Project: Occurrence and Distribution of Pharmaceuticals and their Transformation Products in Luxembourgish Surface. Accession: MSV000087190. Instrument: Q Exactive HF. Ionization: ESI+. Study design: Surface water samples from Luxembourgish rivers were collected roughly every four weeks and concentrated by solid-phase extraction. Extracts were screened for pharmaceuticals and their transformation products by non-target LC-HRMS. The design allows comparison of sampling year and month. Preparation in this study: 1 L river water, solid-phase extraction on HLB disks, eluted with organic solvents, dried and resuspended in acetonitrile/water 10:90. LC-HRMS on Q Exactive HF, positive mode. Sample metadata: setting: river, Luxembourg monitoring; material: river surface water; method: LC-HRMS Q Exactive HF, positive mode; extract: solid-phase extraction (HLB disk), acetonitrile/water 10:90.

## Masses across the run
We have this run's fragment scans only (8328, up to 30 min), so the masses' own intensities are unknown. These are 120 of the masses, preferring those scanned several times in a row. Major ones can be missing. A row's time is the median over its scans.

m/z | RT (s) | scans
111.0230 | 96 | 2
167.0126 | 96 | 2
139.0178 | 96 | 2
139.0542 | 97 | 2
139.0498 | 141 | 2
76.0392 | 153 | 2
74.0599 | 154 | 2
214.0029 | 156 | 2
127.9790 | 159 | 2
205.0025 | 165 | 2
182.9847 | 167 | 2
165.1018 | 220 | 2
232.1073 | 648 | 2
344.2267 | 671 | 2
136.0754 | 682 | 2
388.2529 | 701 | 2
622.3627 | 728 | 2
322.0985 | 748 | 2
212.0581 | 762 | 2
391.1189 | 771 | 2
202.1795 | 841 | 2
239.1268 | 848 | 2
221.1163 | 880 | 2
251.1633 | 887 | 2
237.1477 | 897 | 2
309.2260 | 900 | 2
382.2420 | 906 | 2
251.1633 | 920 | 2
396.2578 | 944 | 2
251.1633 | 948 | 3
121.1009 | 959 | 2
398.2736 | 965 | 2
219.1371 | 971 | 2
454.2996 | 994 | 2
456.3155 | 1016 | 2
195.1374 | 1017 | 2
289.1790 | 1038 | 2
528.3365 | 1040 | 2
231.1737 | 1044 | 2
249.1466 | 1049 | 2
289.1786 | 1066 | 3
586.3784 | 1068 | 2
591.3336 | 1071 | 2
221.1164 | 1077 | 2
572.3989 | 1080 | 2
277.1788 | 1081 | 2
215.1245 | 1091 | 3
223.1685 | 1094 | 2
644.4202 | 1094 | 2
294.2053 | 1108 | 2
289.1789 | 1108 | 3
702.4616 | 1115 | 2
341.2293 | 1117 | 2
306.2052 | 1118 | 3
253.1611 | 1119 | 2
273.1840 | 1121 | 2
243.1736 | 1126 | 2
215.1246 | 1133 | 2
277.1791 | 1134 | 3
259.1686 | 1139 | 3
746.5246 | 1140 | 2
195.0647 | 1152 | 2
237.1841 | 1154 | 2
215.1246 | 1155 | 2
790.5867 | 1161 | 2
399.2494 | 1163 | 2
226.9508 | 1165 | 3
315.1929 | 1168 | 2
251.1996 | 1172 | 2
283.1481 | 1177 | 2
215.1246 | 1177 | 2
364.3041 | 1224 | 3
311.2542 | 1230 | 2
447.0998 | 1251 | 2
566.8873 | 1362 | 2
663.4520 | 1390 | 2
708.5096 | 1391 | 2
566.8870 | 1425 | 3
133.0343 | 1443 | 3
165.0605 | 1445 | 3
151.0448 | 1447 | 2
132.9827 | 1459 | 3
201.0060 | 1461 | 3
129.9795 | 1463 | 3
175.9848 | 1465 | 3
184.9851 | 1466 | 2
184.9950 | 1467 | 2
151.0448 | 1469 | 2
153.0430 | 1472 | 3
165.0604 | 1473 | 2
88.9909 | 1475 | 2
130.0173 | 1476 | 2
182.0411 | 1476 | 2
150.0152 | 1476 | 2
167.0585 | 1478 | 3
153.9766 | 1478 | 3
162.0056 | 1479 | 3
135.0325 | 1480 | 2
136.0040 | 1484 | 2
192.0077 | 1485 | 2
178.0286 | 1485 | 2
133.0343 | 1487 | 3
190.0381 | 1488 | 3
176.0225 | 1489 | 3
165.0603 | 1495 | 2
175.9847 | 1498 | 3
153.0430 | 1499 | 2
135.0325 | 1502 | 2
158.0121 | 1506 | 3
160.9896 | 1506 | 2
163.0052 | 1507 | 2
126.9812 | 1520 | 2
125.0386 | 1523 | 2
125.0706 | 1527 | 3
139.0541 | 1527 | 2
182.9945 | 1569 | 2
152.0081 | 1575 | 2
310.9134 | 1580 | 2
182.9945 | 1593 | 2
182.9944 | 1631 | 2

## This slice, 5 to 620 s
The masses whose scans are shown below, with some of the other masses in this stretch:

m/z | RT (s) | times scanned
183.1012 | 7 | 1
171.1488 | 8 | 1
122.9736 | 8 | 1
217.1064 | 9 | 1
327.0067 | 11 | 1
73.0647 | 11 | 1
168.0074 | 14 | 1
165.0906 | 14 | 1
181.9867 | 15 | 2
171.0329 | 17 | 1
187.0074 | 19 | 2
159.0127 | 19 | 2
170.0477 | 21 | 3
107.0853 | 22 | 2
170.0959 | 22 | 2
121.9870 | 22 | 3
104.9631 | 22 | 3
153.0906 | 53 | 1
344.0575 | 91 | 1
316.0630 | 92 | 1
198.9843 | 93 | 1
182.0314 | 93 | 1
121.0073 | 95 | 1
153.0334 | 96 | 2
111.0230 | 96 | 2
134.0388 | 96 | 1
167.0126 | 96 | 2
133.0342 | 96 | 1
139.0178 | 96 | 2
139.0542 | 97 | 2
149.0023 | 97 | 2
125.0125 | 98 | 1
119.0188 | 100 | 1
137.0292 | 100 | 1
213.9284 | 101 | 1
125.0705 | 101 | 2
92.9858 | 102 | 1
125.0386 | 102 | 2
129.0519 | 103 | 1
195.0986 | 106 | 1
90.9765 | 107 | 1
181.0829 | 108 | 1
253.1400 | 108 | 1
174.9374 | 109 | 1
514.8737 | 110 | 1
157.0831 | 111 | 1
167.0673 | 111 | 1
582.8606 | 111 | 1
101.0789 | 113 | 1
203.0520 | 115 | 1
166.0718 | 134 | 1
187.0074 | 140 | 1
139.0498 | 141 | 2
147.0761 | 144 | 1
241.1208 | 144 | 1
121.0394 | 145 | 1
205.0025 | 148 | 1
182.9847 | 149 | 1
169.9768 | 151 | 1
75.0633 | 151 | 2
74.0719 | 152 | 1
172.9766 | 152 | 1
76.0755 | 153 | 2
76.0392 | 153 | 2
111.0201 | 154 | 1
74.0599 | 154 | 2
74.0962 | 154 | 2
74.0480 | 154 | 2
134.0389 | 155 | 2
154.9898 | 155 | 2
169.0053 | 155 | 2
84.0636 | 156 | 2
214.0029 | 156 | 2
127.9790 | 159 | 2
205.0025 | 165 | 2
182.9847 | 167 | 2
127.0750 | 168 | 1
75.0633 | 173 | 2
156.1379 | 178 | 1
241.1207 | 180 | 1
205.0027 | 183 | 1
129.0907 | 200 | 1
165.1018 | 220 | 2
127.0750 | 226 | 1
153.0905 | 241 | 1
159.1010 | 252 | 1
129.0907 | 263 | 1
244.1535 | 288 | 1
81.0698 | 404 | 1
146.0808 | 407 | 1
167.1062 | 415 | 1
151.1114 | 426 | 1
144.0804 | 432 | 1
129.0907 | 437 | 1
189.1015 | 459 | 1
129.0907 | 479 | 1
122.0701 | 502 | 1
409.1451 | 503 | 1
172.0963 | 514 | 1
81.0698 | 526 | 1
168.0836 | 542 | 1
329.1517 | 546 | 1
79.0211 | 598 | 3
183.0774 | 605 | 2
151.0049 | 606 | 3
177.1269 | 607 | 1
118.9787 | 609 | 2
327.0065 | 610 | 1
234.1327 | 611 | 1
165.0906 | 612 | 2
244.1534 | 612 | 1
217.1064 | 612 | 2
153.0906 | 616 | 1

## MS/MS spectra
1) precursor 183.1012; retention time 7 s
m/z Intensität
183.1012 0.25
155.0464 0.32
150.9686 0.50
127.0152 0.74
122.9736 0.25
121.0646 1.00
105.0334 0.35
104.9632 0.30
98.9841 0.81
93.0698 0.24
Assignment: C10H15O3+; most likely C10H14O3 as [M+H]+. No structure assigned.

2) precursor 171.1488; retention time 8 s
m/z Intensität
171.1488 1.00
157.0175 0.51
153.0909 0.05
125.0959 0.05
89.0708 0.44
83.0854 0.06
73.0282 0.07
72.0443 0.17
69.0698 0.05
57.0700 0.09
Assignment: Best ion formula, uncertain: C9H19N2O+.
Peaks: 57.0700 C4H9+ (loss of C5H10N2O); 69.0698 C5H9+ (loss of C4H10N2O); 72.0443 C3H6NO+ (loss of C6H13N); 83.0854 C6H11+ (loss of C3H8N2O); 89.0708 C3H9N2O+ (loss of C6H10); 125.0959 C8H13O+ (loss of CH6N2); 171.1488 C9H19N2O+ precursor

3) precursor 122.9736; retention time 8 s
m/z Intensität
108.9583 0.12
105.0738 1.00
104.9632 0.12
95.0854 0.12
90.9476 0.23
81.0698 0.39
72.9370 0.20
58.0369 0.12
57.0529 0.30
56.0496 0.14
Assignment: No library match. Formula: undetermined. Precursor loses H2O to 104.9632, CH4O to 90.9476.

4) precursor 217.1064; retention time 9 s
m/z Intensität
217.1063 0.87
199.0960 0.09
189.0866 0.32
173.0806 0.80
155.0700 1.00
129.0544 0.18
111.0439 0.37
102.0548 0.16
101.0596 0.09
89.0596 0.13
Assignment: [M+H]+ of C10H16O5; a weak lead is Lactone G (AA-DEG), O=C1CCCCC(=O)OCCOCCO1 or something close to it.
Peaks: 89.0596 C4H9O2+ (loss of C6H8O3); 101.0596 C5H9O2+ (loss of C5H8O3); 111.0439 C6H7O2+ (loss of C4H10O3); 129.0544 C6H9O3+ (loss of C4H8O2); 155.0700 C8H11O3+ (loss of C2H6O2); 173.0806 C8H13O4+ (loss of C2H4O); 199.0960 C10H15O4+ (loss of H2O); 217.1063 C10H17O5+ precursor
Ranked candidates for C10H16O5 [M+H]+: Lactone G (AA-DEG), O=C1CCCCC(=O)OCCOCCO1: 46%; something else: 54%

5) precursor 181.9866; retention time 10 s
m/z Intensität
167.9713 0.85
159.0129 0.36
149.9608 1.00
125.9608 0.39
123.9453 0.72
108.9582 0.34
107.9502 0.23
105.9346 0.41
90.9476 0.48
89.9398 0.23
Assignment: Reads as inorganic or metal-containing ion.

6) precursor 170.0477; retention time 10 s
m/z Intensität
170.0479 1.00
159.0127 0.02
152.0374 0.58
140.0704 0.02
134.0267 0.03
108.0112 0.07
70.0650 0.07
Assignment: Tentatively 2-(2-hydroxyethylamino)ethanesulfonic acid, O=S(=O)(O)CCNCCO (C4H11NO4S, [M+H]+). Class: Organic sulfonic acids and derivatives.
Peaks: 70.0650 C4H8N+; 108.0112 C2H6NO2S+ (loss of C2H6O2); 134.0267 C4H8NO2S+ (loss of 2 H2O); 152.0374 C4H10NO3S+ (loss of H2O); 170.0479 C4H12NO4S+ precursor
Ranked candidates for C4H11NO4S [M+H]+: 2-(2-hydroxyethylamino)ethanesulfonic acid, O=S(=O)(O)CCNCCO: 58%; something else: 42%

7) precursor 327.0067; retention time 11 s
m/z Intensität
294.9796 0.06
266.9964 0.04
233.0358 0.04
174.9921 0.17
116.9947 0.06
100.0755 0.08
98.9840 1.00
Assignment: Best ion formula, uncertain: C9H19Cl3O4P+. A better scan would help confirm this.
Ranked candidates for C9H18Cl3O4P [M+H]+: Tris(1-chloro-2-propyl)phosphate, CC(CCl)OP(=O)(OC(C)CCl)OC(C)CCl: 15%; bis(1-chloropropan-2-yl) 2-chloropropyl phosphate, CC(Cl)COP(=O)(OC(C)CCl)OC(C)CCl: 3%; something else: 82%

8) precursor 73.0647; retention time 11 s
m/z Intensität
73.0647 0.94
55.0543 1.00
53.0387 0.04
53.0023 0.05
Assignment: C4H9O+; most likely C4H8O as [M+H]+. No structure assigned. Class: Organooxygen compounds.
Peaks: 55.0543 C4H7+ (loss of H2O); 73.0647 C4H9O+ precursor
Ranked candidates for C4H8O [M+H]+: Butanone, CCC(C)=O: 29%; 2-methylpropanal, CC(C)C=O: 11%; something else: 60%

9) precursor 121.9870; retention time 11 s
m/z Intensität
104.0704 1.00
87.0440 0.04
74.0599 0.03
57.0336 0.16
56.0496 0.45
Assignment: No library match. Formula: undetermined.

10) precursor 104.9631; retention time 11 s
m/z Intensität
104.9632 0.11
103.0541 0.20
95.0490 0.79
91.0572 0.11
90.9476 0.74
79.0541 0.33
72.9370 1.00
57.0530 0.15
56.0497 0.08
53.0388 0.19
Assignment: Likely iron adduct ion: FeCH5O2+.

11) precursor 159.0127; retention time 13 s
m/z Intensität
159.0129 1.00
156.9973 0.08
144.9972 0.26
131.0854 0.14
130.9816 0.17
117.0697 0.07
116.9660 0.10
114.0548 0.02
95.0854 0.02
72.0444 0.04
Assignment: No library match. Formula: undetermined. Precursor loses C2H4 to 130.9816, C3H6 to 116.9660.

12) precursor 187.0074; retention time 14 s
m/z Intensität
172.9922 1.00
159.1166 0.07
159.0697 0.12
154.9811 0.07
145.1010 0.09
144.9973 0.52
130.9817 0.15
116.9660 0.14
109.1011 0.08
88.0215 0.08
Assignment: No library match. Formula: undetermined. Precursor loses C2H2O to 144.9973.

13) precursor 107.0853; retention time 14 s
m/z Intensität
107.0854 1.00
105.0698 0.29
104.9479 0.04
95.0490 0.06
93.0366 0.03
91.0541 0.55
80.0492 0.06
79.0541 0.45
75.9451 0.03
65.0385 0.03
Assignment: The ion is C8H11+. A better scan would help confirm this.
Peaks: 65.0385 C5H5+ (loss of C3H6); 79.0541 C6H7+ (loss of C2H4); 91.0541 C7H7+ (loss of CH4); 107.0854 C8H11+ precursor

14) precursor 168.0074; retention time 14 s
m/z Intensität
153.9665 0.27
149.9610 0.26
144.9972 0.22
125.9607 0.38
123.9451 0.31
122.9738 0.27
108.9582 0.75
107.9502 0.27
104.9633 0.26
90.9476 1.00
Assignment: Reads as inorganic or metal-containing ion.

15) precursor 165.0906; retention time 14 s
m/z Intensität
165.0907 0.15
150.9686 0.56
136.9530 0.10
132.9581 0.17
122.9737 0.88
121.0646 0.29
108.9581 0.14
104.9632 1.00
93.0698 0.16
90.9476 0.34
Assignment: Best ion formula, uncertain: C10H13O2+. Some main peaks are unassigned, so the spectrum may be mixed.

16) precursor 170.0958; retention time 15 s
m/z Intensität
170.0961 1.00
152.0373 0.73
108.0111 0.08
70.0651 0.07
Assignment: Likely calcium adduct ion: CaC6H16N3+.

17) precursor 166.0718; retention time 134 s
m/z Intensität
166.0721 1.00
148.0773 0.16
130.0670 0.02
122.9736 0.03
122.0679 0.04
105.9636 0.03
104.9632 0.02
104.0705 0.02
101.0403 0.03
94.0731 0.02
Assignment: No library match. Formula: undetermined. Fragments with one fitting formula: 104.0705 C4H10NO2+.

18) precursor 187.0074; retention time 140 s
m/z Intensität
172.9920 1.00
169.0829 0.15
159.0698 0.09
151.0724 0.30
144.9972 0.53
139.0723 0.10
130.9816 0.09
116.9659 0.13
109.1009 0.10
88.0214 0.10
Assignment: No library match. Formula: undetermined. Precursor loses C2H2O to 144.9972.

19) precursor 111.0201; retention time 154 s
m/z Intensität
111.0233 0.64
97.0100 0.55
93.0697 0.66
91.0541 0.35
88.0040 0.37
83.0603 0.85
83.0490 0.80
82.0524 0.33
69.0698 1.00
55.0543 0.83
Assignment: Best ion formula, uncertain: C4H8KO+. Another ion of the same compound would help confirm this.

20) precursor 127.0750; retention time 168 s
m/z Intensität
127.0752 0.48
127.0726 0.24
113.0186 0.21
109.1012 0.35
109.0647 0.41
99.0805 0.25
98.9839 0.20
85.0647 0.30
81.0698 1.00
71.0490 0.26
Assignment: C7H11O2+; most likely C7H10O2 as [M+H]+. No structure assigned.
Peaks: 71.0490 C4H7O+ (loss of C3H4O); 81.0698 C6H9+ (loss of CH2O2); 85.0647 C5H9O+ (loss of C2H2O); 99.0805 C6H11O+ (loss of CO); 109.0647 C7H9O+ (loss of H2O); 127.0752 C7H11O2+ precursor
Ranked candidates for C7H10O2 [M+H]+: 5-methylhex-4-ene-2,3-dione, CC(=O)C(=O)C=C(C)C: 12%; 2-oxohept-3-enal, CCCC=CC(=O)C=O: 6%; CC1CC(C)C(=O)C1=O: 6%; 2-methylhex-2-enedial, CC(C=O)=CCCC=O: 5%; something else: 71%

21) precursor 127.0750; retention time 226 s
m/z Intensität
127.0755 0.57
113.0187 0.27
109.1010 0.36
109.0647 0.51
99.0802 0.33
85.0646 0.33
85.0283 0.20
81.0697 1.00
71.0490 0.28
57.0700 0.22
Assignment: C7H11O2+; most likely C7H10O2 as [M+H]+. No structure assigned.
Peaks: 57.0700 C4H9+ (loss of C3H2O2); 71.0490 C4H7O+ (loss of C3H4O); 81.0697 C6H9+ (loss of CH2O2); 85.0283 C4H5O2+ (loss of C3H6); 85.0646 C5H9O+ (loss of C2H2O); 99.0802 C6H11O+ (loss of CO); 109.0647 C7H9O+ (loss of H2O); 127.0755 C7H11O2+ precursor
Ranked candidates for C7H10O2 [M+H]+: 5-methylhex-4-ene-2,3-dione, CC(=O)C(=O)C=C(C)C: 12%; 2-oxohept-3-enal, CCCC=CC(=O)C=O: 6%; CC1CC(C)C(=O)C1=O: 6%; 2-methylhex-2-enedial, CC(C=O)=CCCC=O: 5%; something else: 71%

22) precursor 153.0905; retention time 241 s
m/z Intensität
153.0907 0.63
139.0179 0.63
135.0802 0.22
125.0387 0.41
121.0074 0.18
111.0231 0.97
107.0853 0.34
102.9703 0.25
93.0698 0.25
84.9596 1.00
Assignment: The ion is C9H13O2+. Some main peaks are unassigned, so the spectrum may be mixed.

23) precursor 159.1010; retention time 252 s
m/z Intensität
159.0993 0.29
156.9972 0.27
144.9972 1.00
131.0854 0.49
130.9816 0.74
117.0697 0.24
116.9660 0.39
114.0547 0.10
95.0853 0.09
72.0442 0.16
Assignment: Best ion formula, uncertain: C8H15O3+. Another ion of the same compound would help confirm this.

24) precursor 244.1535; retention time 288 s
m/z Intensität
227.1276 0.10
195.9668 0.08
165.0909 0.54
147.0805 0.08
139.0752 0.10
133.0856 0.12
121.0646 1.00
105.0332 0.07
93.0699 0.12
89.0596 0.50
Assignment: [M+NH4]+ of C12H18O4; a weak lead is 2-[2-(2-phenoxyethoxy)ethoxy]ethanol, OCCOCCOCCOc1ccccc1 or something close to it. Class: Phenol ethers.
Peaks: 89.0596 C4H9O2+ (loss of C8H13NO2); 93.0699 C7H9+ (loss of C5H13NO4); 105.0332 C7H5O+; 121.0646 C8H9O+; 133.0856 C6H13O3+ (loss of C6H9NO); 139.0752 C8H11O2+ (loss of C4H11NO2); 147.0805 C10H11O+; 165.0909 C10H13O2+; 227.1276 C12H19O4+ (loss of NH3)
Ranked candidates for C12H18O4 [M+NH4]+: 2-[2-(2-phenoxyethoxy)ethoxy]ethanol, OCCOCCOCCOc1ccccc1: 43%; something else: 57%

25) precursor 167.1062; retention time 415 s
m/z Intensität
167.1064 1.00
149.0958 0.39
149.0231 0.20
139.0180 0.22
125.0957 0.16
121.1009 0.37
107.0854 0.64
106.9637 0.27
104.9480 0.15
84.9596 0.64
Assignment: The ion is C10H15O2+. Another ion of the same compound would help confirm this.
Peaks: 107.0854 C8H11+ (loss of C2H4O2); 121.1009 C9H13+ (loss of CH2O2); 125.0957 C8H13O+ (loss of C2H2O); 149.0958 C10H13O+ (loss of H2O); 167.1064 C10H15O2+ precursor

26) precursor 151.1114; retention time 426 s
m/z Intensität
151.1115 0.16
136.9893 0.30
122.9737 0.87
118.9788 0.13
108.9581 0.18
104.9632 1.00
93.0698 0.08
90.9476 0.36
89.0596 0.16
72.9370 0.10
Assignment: Best ion formula, uncertain: C10H15O+. Some main peaks are unassigned, so the spectrum may be mixed.

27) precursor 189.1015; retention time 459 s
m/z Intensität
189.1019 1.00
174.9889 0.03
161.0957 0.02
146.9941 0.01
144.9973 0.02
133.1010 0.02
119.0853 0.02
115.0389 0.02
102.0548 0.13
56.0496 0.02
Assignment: Best ion formula, uncertain: C11H13N2O+. Another ion of the same compound would help confirm this.

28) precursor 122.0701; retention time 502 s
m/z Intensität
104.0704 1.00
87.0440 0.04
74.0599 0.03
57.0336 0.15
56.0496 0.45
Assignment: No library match. Formula: undetermined. Fragments with one fitting formula: 57.0336 C3H5O+, 56.0496 C3H6N+.

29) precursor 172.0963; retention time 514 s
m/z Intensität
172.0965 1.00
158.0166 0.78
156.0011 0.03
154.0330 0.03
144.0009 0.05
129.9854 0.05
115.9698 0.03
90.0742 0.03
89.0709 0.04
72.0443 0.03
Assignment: Best ion formula, uncertain: C8H14NO3+. Possibly formed in the source.

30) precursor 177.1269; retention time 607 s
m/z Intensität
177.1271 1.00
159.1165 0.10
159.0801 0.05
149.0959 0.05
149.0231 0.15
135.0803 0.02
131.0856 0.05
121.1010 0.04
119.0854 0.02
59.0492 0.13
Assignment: The ion is C12H17O+.
Peaks: 59.0492 C3H7O+ (loss of C9H10); 119.0854 C9H11+ (loss of C3H6O); 121.1010 C9H13+ (loss of C3H4O); 131.0856 C10H11+ (loss of C2H6O); 135.0803 C9H11O+ (loss of C3H6); 149.0959 C10H13O+ (loss of C2H4); 159.1165 C12H15+ (loss of H2O); 177.1271 C12H17O+ precursor

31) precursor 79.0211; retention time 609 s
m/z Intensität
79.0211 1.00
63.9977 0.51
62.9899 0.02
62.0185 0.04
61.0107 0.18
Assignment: Best structure, with high confidence: Dimethyl sulfoxide, C[S+](C)[O-] (C2H6OS, [M+H]+).
Peaks: 61.0107 C2H5S+ (loss of H2O); 79.0211 C2H7OS+ precursor
Ranked candidates for C2H6OS [M+H]+: Dimethyl sulfoxide, C[S+](C)[O-]: 90%; something else: 10%

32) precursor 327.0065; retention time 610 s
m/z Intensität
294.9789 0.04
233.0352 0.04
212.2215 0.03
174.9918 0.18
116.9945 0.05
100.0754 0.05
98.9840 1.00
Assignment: Best ion formula, uncertain: C9H19Cl3O4P+. The call may need more than this one scan.

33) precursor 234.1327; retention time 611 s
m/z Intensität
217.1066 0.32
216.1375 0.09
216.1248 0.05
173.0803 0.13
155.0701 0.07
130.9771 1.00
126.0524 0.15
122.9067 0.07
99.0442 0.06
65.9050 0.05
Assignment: Best ion formula, uncertain: C10H20NO5+. The call may need more than this one scan.

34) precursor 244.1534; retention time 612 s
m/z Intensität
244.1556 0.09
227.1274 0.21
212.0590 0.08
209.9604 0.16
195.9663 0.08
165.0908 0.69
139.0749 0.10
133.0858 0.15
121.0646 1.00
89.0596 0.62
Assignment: Tentatively 2-[2-(2-phenoxyethoxy)ethoxy]ethanol, OCCOCCOCCOc1ccccc1 (C12H18O4, [M+NH4]+). Class: Phenol ethers.
Peaks: 89.0596 C4H9O2+ (loss of C8H13NO2); 121.0646 C8H9O+; 133.0858 C6H13O3+ (loss of C6H9NO); 139.0749 C8H11O2+ (loss of C4H11NO2); 165.0908 C10H13O2+; 227.1274 C12H19O4+ (loss of NH3); 244.1556 C12H22NO4+ precursor
Ranked candidates for C12H18O4 [M+NH4]+: 2-[2-(2-phenoxyethoxy)ethoxy]ethanol, OCCOCCOCCOc1ccccc1: 62%; something else: 38%

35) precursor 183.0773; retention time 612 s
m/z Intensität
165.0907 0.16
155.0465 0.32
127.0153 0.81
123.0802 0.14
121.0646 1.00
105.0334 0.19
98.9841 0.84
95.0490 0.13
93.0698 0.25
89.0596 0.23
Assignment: The ion is C6H16O4P+.
Peaks: 95.0490 C6H7O+; 98.9841 H4O4P+ (loss of C6H12); 127.0153 C2H8O4P+ (loss of C4H8); 155.0465 C4H12O4P+ (loss of C2H4)

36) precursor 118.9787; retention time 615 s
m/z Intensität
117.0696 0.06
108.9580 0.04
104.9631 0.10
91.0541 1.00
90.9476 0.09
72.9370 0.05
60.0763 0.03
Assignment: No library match. Formula: undetermined.

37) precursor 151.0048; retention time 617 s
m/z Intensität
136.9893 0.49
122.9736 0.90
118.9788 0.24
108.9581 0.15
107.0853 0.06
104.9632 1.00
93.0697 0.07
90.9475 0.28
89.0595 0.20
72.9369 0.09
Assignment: Reads as inorganic or metal-containing ion.

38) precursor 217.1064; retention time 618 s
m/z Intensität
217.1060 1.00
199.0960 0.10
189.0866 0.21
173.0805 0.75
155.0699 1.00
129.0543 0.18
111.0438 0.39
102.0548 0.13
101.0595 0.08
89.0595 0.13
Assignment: [M+H]+ of C10H16O5; a weak lead is Lactone G (AA-DEG), O=C1CCCCC(=O)OCCOCCO1 or something close to it.
Peaks: 89.0595 C4H9O2+ (loss of C6H8O3); 101.0595 C5H9O2+ (loss of C5H8O3); 111.0438 C6H7O2+ (loss of C4H10O3); 129.0543 C6H9O3+ (loss of C4H8O2); 155.0699 C8H11O3+ (loss of C2H6O2); 173.0805 C8H13O4+ (loss of C2H4O); 199.0960 C10H15O4+ (loss of H2O); 217.1060 C10H17O5+ precursor
Ranked candidates for C10H16O5 [M+H]+: Lactone G (AA-DEG), O=C1CCCCC(=O)OCCOCCO1: 47%; something else: 53%

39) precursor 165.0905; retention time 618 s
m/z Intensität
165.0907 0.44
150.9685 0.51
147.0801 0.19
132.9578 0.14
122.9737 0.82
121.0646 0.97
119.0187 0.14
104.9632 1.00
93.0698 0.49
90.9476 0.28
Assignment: Best ion formula, uncertain: C10H13O2+. Some main peaks are unassigned, so the spectrum may be mixed.

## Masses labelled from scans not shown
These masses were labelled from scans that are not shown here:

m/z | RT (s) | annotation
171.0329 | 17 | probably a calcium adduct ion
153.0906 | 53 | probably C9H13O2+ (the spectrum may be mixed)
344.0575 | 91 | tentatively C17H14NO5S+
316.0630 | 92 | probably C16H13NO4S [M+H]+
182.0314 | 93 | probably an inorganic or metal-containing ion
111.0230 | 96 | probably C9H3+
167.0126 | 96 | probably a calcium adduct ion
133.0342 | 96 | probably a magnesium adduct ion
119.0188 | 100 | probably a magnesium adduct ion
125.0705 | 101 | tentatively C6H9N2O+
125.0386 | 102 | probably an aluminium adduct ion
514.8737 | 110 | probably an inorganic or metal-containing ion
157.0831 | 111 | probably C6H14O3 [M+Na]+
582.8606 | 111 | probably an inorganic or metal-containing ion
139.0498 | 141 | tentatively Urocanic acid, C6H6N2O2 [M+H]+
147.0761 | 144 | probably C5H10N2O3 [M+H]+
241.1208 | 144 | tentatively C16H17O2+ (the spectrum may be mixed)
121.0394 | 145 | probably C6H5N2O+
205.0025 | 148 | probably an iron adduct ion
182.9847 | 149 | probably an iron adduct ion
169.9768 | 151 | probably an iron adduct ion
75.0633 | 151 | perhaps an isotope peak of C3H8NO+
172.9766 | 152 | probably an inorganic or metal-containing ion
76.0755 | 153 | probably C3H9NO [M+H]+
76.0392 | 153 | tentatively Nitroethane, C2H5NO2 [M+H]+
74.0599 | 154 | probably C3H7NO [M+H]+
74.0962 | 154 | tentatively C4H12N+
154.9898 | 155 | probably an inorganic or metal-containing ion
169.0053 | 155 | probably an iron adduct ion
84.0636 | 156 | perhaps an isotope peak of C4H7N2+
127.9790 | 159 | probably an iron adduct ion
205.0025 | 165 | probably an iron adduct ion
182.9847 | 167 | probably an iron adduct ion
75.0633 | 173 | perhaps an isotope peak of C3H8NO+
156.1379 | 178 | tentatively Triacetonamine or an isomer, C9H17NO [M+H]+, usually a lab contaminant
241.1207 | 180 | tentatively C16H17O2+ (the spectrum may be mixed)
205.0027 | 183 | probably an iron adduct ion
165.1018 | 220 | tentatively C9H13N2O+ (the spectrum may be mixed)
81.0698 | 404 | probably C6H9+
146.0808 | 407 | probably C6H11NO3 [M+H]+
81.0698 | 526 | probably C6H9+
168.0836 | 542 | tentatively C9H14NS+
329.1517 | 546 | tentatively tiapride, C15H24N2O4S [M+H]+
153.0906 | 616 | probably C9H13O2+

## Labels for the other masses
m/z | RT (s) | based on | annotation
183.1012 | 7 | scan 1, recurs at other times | probably C10H14O3 [M+H]+ (perhaps background, or a peak's tail)
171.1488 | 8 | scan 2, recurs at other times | tentatively C9H19N2O+ (perhaps background, or a peak's tail)
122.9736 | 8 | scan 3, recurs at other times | not assigned (perhaps background, or a peak's tail)
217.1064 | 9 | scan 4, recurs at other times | tentatively Lactone G (AA-DEG) or an isomer, C10H16O5 [M+H]+, usually a lab contaminant (perhaps background, or a peak's tail)
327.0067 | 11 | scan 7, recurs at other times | tentatively C9H19Cl3O4P+ (perhaps background, or a peak's tail)
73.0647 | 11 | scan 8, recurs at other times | probably C4H8O [M+H]+ (perhaps background, or a peak's tail)
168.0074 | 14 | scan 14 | probably an inorganic or metal-containing ion
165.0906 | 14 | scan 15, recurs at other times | tentatively C10H13O2+ (the spectrum may be mixed) (perhaps background, or a peak's tail)
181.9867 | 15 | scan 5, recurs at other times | probably an inorganic or metal-containing ion (perhaps background, or a peak's tail)
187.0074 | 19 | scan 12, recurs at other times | not assigned (perhaps background, or a peak's tail)
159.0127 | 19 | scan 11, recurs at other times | not assigned (perhaps background, or a peak's tail)
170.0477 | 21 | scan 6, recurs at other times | tentatively 2-(2-hydroxyethylamino)ethanesulfonic acid, C4H11NO4S [M+H]+ (perhaps background, or a peak's tail)
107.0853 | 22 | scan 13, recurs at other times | probably C8H11+ (perhaps background, or a peak's tail)
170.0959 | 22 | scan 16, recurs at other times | probably a calcium adduct ion (perhaps background, or a peak's tail)
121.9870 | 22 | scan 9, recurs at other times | not assigned (perhaps background, or a peak's tail)
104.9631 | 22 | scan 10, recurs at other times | probably an iron adduct ion (perhaps background, or a peak's tail)
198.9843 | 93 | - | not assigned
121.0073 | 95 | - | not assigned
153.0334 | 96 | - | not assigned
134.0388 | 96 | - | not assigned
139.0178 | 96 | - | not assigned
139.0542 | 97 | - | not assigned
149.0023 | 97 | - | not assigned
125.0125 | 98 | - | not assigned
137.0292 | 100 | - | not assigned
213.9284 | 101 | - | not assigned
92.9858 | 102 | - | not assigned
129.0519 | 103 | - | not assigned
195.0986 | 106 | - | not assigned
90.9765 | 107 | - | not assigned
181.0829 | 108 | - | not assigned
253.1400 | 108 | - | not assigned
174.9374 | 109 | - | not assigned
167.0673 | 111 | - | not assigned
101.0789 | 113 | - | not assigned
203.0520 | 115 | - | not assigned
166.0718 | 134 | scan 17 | not assigned
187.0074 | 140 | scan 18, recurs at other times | not assigned (perhaps background, or a peak's tail)
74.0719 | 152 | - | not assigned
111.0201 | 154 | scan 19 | tentatively C4H8KO+
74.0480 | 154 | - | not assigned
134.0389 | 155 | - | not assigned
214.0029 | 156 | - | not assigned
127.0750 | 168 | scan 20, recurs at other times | probably C7H10O2 [M+H]+ (perhaps background, or a peak's tail)
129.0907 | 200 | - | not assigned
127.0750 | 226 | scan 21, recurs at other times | probably C7H10O2 [M+H]+ (perhaps background, or a peak's tail)
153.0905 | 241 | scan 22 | probably C9H13O2+ (the spectrum may be mixed)
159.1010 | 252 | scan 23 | tentatively C8H15O3+
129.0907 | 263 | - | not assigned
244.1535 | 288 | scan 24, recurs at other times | tentatively 2-[2-(2-phenoxyethoxy)ethoxy]ethanol or an isomer, C12H18O4 [M+NH4]+, usually a lab contaminant (perhaps background, or a peak's tail)
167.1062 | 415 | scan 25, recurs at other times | probably C10H15O2+ (perhaps background, or a peak's tail)
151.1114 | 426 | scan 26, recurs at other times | tentatively C10H15O+ (the spectrum may be mixed) (perhaps background, or a peak's tail)
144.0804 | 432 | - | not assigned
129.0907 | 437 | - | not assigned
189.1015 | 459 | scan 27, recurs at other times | tentatively C11H13N2O+ (perhaps background, or a peak's tail)
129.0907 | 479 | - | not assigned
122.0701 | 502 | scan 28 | not assigned
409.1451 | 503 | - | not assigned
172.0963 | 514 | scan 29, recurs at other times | tentatively C8H14NO3+ (perhaps background, or a peak's tail)
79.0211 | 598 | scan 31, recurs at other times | Dimethyl sulfoxide, C2H6OS [M+H]+, usually a lab contaminant (perhaps background, or a peak's tail)
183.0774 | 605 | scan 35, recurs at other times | C6H16O4P+ (perhaps background, or a peak's tail)
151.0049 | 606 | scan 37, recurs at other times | probably an inorganic or metal-containing ion (perhaps background, or a peak's tail)
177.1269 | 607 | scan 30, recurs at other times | C12H17O+ (perhaps background, or a peak's tail)
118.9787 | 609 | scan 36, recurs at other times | not assigned (perhaps background, or a peak's tail)
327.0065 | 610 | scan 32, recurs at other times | tentatively C9H19Cl3O4P+ (perhaps background, or a peak's tail)
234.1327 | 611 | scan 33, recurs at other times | tentatively C10H20NO5+ (perhaps background, or a peak's tail)
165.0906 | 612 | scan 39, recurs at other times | tentatively C10H13O2+ (the spectrum may be mixed) (perhaps background, or a peak's tail)
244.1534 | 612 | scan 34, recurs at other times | tentatively 2-[2-(2-phenoxyethoxy)ethoxy]ethanol, C12H18O4 [M+NH4]+, usually a lab contaminant (perhaps background, or a peak's tail)
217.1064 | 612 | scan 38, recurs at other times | tentatively Lactone G (AA-DEG) or an isomer, C10H16O5 [M+H]+, usually a lab contaminant (perhaps background, or a peak's tail)